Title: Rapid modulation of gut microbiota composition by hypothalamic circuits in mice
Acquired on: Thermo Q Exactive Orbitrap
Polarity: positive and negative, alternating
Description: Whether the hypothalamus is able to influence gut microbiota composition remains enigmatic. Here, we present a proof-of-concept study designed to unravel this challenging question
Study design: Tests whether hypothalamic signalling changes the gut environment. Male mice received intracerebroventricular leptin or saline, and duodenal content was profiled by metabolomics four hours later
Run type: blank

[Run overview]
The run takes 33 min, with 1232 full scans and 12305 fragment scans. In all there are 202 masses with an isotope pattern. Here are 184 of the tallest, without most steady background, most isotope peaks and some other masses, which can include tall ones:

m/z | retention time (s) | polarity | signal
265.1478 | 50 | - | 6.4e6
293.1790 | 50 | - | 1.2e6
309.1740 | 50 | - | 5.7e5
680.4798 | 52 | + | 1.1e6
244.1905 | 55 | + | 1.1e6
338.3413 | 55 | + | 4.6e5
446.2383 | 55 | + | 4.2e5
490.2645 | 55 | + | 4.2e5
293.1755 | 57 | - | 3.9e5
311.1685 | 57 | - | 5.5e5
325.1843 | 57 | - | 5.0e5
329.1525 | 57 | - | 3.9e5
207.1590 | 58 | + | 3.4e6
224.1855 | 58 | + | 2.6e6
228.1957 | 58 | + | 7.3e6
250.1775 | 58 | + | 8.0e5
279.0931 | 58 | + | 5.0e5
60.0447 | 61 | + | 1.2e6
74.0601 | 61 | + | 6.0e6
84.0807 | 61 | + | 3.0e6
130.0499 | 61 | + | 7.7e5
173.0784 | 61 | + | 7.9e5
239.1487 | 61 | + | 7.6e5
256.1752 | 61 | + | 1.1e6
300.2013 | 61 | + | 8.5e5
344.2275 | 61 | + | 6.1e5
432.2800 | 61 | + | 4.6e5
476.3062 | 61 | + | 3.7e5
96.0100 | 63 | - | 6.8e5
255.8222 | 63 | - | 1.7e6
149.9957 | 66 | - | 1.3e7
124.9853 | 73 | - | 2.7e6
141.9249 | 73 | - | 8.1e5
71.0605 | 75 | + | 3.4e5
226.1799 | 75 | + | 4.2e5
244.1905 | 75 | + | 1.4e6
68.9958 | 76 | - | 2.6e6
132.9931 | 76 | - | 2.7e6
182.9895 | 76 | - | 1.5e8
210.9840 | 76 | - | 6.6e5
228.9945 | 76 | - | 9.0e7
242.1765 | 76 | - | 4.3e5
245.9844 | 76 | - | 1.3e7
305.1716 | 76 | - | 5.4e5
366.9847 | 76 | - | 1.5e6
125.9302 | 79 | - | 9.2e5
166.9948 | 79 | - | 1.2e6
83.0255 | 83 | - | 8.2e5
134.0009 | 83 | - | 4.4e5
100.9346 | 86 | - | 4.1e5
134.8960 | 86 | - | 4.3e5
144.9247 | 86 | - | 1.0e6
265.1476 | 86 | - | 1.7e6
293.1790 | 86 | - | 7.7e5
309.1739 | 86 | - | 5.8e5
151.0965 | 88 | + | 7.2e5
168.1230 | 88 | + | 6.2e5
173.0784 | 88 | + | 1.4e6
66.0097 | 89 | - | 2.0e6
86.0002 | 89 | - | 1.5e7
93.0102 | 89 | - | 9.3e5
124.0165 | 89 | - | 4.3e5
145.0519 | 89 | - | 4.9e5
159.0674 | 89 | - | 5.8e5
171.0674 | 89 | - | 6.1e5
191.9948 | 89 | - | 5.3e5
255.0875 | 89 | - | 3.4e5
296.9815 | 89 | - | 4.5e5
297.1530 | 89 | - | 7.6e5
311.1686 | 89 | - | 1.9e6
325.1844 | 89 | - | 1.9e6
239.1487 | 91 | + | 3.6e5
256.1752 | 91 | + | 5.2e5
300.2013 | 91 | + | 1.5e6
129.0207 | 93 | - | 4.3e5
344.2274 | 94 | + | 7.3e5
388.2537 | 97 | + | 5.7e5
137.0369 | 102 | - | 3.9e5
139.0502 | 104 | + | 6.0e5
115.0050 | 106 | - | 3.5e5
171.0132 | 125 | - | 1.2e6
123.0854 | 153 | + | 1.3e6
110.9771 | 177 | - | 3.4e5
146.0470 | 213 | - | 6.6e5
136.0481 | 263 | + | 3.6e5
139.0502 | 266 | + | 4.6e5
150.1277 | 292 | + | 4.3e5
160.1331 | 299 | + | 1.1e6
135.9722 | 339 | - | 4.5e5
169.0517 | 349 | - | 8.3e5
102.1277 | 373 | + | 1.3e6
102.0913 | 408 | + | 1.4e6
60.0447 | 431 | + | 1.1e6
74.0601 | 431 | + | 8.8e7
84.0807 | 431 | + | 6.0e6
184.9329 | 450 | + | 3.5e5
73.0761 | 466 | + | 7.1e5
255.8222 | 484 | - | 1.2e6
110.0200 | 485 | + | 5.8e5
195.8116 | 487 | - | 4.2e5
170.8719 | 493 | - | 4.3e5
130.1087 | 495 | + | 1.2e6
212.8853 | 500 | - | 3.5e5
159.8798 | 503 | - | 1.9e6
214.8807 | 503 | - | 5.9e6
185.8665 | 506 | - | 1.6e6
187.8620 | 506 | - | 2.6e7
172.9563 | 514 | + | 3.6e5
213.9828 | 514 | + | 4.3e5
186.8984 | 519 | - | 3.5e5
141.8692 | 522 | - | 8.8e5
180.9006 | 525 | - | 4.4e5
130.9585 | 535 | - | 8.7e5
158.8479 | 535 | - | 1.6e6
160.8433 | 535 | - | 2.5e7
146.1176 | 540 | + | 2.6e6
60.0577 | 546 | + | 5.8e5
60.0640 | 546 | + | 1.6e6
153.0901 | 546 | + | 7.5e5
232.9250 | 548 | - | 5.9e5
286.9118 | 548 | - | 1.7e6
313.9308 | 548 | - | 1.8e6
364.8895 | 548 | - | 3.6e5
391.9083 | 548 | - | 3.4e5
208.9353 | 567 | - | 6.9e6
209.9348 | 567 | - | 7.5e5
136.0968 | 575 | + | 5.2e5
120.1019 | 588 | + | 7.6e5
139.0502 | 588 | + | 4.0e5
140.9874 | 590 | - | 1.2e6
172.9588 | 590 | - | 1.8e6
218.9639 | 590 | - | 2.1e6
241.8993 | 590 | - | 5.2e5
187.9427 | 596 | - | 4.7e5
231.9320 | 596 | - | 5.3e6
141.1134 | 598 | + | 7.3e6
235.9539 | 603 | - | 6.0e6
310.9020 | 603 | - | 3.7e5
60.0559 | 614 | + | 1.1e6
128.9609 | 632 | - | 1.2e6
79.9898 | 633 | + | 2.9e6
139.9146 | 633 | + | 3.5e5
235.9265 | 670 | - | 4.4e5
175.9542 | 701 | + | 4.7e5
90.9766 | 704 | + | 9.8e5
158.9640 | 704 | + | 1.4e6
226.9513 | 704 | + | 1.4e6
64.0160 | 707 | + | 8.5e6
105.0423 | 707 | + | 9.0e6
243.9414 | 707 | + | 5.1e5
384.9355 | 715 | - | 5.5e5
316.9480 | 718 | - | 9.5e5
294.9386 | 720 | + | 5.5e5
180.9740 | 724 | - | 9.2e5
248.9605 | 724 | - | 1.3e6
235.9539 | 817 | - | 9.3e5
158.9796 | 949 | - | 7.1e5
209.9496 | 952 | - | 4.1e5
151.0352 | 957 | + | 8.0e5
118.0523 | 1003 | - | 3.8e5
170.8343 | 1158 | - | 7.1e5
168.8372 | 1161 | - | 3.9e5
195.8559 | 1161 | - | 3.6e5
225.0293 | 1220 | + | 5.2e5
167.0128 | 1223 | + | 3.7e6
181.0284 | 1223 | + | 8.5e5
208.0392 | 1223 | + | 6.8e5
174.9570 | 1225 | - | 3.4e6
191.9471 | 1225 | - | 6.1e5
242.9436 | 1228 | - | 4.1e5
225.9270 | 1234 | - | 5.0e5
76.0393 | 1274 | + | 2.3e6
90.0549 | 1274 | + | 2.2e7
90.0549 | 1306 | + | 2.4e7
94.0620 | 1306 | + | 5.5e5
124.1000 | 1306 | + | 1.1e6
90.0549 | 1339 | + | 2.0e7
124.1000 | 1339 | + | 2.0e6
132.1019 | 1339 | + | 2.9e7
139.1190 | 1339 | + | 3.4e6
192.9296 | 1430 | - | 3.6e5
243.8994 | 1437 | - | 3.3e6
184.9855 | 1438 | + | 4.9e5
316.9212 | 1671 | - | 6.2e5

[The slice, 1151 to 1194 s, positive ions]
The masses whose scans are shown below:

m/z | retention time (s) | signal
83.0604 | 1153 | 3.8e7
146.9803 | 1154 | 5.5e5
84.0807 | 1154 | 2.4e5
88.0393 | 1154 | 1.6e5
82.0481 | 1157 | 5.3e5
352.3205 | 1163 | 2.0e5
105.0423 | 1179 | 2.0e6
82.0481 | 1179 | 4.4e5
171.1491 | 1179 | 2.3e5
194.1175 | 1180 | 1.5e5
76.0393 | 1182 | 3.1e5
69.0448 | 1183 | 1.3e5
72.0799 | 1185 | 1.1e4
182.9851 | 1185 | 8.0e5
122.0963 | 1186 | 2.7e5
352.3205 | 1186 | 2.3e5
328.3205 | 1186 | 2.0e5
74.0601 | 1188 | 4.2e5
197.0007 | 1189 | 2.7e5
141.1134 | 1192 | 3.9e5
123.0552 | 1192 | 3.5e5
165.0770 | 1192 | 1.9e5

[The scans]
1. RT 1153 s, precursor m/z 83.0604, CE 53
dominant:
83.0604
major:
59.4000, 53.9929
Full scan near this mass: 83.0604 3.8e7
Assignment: The ion is C4H7N2+. A better scan would help confirm this.

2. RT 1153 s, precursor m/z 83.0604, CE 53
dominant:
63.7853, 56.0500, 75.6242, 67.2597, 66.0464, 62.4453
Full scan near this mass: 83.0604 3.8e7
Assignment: Neutral losses: HCN to 56.0500. The ion is C4H7N2+. A better scan would help confirm this. Much of the strong signal is not assigned to this ion.

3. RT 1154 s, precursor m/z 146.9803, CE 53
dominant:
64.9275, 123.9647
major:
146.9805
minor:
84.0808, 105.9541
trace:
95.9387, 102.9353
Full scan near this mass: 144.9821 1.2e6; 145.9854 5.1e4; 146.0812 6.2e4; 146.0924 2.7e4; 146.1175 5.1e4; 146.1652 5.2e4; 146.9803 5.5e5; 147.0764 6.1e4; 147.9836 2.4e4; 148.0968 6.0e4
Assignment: Likely inorganic or metal-containing ion.

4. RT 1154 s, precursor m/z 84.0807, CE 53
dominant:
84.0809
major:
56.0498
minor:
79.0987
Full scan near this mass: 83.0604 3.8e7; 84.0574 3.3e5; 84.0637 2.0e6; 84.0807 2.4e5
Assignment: Neutral losses: C2H4 to 56.0498. The ion is C5H10N+. A better scan would help confirm this. The spectrum may be mixed.

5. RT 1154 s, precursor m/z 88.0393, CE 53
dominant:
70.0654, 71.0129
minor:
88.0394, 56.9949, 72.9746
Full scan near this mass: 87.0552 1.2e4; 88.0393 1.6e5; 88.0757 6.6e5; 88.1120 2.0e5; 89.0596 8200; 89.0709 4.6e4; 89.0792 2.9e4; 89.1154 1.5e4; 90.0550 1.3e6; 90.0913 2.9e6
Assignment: Neutral losses: NH3 to 71.0129. The ion is C3H6NO2+. The spectrum may be mixed.

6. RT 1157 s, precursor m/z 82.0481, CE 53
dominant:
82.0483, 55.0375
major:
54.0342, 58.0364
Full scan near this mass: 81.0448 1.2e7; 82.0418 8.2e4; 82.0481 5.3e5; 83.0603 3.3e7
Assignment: Neutral losses: HCN to 55.0375. The ion is C4H5N2+. What was isolated is the M+1 isotope of that ion.

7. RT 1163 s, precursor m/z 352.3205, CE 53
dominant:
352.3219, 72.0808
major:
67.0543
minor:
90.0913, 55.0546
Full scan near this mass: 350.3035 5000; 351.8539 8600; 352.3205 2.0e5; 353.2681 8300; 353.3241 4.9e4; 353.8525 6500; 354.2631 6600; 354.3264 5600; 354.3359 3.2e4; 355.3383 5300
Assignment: C22H42NO2+; most likely C22H41NO2 as [M+H]+. No structure assigned.
Possible structures for C22H41NO2 [M+H]+ (probability):
2-(dimethylamino)ethyl (9Z,12Z)-octadeca-9,12-dienoate, CCCCCC=CCC=CCCCCCCCC(=O)OCCN(C)C 0.13
something else 0.87

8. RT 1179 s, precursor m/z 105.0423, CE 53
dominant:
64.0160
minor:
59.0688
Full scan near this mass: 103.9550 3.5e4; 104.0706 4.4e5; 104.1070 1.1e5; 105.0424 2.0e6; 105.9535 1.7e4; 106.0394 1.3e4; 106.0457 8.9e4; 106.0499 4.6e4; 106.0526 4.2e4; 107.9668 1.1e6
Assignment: Ion formula probably C4H6N2Na+.

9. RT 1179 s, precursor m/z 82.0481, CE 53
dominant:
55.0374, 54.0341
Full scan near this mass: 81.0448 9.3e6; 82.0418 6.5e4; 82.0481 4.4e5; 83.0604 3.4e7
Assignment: Neutral losses: HCN to 55.0374. The ion is C4H5N2+. What was isolated is the M+1 isotope of that ion.

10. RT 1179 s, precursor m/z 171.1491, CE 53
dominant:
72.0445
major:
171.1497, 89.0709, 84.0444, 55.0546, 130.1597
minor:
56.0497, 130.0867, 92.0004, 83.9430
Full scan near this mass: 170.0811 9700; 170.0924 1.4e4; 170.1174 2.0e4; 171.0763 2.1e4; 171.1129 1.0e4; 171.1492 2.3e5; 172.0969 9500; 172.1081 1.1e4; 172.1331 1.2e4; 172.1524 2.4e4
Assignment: Tentatively 3-Cyclohexyl-1,1-dimethylurea, CN(C)C(=O)NC1CCCCC1 (C9H18N2O, [M+H]+).
Possible structures for C9H18N2O [M+H]+ (probability):
3-Cyclohexyl-1,1-dimethylurea, CN(C)C(=O)NC1CCCCC1 0.60
N,N,4,4,6-pentamethyl-5,6-dihydro-1,3-oxazin-2-amine, CC1CC(C)(C)N=C(N(C)C)O1 0.10
something else 0.30

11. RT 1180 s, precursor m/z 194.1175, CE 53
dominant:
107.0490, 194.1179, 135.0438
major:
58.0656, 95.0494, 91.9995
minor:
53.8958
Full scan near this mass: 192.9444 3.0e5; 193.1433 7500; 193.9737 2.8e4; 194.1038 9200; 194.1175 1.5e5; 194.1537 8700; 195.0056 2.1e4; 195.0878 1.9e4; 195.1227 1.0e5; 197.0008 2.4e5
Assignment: Neutral losses: C3H9N to 135.0438. No formula scored well. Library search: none.

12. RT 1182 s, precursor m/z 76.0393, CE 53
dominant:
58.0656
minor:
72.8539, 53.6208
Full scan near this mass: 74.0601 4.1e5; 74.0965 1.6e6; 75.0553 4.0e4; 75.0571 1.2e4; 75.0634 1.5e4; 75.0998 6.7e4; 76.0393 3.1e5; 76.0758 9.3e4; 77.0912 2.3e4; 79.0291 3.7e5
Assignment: The ion is C2H6NO2+. A better scan would help confirm this. Much of the strong signal is not assigned to this ion.

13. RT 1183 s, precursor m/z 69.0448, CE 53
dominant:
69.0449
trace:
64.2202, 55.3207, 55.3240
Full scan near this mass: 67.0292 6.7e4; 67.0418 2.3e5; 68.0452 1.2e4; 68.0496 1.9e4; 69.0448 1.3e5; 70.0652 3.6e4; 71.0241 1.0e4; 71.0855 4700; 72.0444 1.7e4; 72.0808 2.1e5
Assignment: The ion is C3H5N2+. Possibly formed in the source.

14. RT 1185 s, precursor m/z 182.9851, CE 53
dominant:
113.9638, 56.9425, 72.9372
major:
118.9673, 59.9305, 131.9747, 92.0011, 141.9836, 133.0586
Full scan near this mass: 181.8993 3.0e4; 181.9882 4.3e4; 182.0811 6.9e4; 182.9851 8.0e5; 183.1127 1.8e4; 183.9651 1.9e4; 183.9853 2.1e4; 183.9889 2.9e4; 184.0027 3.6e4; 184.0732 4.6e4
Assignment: Likely inorganic or metal-containing ion.

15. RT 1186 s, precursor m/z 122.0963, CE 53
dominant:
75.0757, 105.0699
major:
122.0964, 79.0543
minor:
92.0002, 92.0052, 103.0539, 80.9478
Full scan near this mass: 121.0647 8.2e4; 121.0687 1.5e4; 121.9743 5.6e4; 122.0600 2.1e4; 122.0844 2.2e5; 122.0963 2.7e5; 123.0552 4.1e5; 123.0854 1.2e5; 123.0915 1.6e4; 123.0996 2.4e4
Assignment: Neutral losses: NH3 to 105.0699. Assigned product ions: 105.0699 C8H9+, 79.0543 C6H7+. The ion is C8H12N+. The spectrum may be mixed.

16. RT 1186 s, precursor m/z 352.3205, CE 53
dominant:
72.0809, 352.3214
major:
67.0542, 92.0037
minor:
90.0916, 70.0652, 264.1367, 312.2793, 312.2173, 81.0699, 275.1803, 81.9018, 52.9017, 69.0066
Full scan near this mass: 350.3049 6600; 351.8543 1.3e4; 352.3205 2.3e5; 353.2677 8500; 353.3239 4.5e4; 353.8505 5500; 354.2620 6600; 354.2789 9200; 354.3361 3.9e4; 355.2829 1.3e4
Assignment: Tentatively 2-(dimethylamino)ethyl (9Z,12Z)-octadeca-9,12-dienoate, CCCCCC=CCC=CCCCCCCCC(=O)OCCN(C)C or a related isomer (C22H41NO2, [M+H]+). Class: Fatty Acyls. A better scan would help confirm this.

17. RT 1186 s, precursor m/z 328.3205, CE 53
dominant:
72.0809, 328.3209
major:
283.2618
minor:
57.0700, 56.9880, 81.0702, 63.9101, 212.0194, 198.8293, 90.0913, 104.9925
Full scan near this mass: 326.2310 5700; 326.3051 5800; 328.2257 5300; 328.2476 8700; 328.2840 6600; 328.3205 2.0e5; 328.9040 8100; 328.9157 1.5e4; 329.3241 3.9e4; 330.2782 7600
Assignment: C20H42NO2+; most likely C20H41NO2 as [M+H]+. No structure assigned. A better scan would help confirm this.
Possible structures for C20H41NO2 [M+H]+ (probability):
1-(dimethylamino)ethyl hexadecanoate, CCCCCCCCCCCCCCCC(=O)OC(C)N(C)C 0.23
2-(dimethylamino)ethyl hexadecanoate, CCCCCCCCCCCCCCCC(=O)OCCN(C)C 0.15
something else 0.62

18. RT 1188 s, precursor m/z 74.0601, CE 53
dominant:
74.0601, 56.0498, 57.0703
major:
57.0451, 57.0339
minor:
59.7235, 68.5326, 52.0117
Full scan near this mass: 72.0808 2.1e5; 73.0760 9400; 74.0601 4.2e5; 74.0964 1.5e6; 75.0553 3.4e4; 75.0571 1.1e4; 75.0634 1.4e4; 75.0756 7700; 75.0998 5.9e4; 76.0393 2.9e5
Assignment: Neutral losses: NH3 to 57.0339, H2O to 56.0498. The ion is C3H8NO+. A better scan would help confirm this. The spectrum may be mixed.

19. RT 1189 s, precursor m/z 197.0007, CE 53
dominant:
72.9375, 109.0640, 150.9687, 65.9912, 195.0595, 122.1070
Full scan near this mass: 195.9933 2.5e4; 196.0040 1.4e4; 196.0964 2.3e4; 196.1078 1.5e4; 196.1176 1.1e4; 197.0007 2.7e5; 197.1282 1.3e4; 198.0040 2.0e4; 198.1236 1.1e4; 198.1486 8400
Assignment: Likely inorganic or metal-containing ion. A better scan would help confirm this.

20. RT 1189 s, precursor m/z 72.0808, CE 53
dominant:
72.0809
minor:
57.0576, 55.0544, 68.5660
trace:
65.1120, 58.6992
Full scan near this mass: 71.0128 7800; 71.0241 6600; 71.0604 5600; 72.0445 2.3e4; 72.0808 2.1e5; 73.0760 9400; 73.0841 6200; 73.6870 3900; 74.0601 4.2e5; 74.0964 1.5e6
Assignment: Neutral losses: NH3 to 55.0544. C4H10N+; most likely C4H9N as [M+H]+. No structure assigned.
Possible structures (probability):
Pyrrolidine, C1CCNC1 as [M+H]+ 0.42
1-amino-2-methylpropan-2-ol, CC(C)(O)CN as [M+H-H2O]+ 0.05
something else 0.53

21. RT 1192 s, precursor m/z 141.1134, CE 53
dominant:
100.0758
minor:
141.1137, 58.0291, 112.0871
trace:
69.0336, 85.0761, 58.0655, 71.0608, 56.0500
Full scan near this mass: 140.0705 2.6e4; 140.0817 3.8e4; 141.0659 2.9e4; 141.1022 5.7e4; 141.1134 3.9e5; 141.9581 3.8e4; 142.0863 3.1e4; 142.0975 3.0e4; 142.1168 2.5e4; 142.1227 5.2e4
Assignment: The ion is C6H13N4+.

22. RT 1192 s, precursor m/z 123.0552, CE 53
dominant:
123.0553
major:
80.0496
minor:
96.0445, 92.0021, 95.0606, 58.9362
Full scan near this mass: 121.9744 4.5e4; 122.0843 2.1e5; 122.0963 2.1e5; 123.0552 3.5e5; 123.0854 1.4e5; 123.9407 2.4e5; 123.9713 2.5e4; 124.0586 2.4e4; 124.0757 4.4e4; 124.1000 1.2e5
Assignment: Neutral losses: HCN to 96.0445, CO to 95.0606, HNCO to 80.0496. [M+H]+ of C6H6N2O, probably Nicotinamide, NC(=O)c1cccnc1. Class: Pyridines and derivatives.
Possible structures for C6H6N2O [M+H]+ (probability):
Nicotinamide, NC(=O)c1cccnc1 0.88
Isonicotinamide, NC(=O)c1ccncc1 0.04
something else 0.08

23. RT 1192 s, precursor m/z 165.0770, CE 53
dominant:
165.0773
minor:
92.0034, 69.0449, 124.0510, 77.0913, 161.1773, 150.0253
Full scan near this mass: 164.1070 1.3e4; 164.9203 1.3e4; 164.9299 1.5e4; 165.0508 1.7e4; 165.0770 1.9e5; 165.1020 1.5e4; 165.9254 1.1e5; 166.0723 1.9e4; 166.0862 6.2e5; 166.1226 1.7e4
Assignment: The ion is C7H9N4O+. A better scan would help confirm this.

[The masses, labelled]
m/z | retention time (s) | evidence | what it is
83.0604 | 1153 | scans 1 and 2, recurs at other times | probably C4H7N2+ (perhaps background, or a peak's tail)
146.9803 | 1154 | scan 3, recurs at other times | probably an inorganic or metal-containing ion (perhaps background, or a peak's tail)
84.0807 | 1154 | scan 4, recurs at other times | probably C5H10N+ (the spectrum may be mixed) (perhaps background, or a peak's tail)
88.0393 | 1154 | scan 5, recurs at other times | probably C3H6NO2+ (the spectrum may be mixed) (perhaps background, or a peak's tail)
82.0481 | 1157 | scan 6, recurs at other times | perhaps an isotope peak of C4H5N2+ (perhaps background, or a peak's tail)
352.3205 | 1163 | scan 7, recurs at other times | probably C22H41NO2 [M+H]+ (perhaps background, or a peak's tail)
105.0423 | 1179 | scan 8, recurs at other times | tentatively C4H6N2Na+ (perhaps background, or a peak's tail)
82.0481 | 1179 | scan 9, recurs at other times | perhaps an isotope peak of C4H5N2+ (perhaps background, or a peak's tail)
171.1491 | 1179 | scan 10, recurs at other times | tentatively 3-Cyclohexyl-1,1-dimethylurea, C9H18N2O [M+H]+ (perhaps background, or a peak's tail)
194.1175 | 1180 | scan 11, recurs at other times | unknown (perhaps background, or a peak's tail)
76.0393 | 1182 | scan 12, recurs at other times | probably C2H6NO2+ (the spectrum may be mixed) (perhaps background, or a peak's tail)
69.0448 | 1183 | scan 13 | probably C3H5N2+
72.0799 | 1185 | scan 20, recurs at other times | probably C4H9N [M+H]+ (perhaps background, or a peak's tail)
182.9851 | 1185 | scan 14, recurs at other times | probably an inorganic or metal-containing ion (perhaps background, or a peak's tail)
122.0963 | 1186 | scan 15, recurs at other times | probably C8H12N+ (the spectrum may be mixed) (perhaps background, or a peak's tail)
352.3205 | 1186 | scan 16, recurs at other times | tentatively 2-(dimethylamino)ethyl (9Z,12Z)-octadeca-9,12-dienoate or an isomer, C22H41NO2 [M+H]+ (perhaps background, or a peak's tail)
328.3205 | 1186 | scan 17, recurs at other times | probably C20H41NO2 [M+H]+ (perhaps background, or a peak's tail)
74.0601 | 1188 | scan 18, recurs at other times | probably C3H8NO+ (the spectrum may be mixed) (perhaps background, or a peak's tail)
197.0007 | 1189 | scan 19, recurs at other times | probably an inorganic or metal-containing ion (perhaps background, or a peak's tail)
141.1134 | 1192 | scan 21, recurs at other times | probably C6H13N4+ (perhaps background, or a peak's tail)
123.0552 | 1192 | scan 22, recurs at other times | likely Nicotinamide, C6H6N2O [M+H]+ (perhaps background, or a peak's tail)
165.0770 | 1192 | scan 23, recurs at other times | probably C7H9N4O+ (perhaps background, or a peak's tail)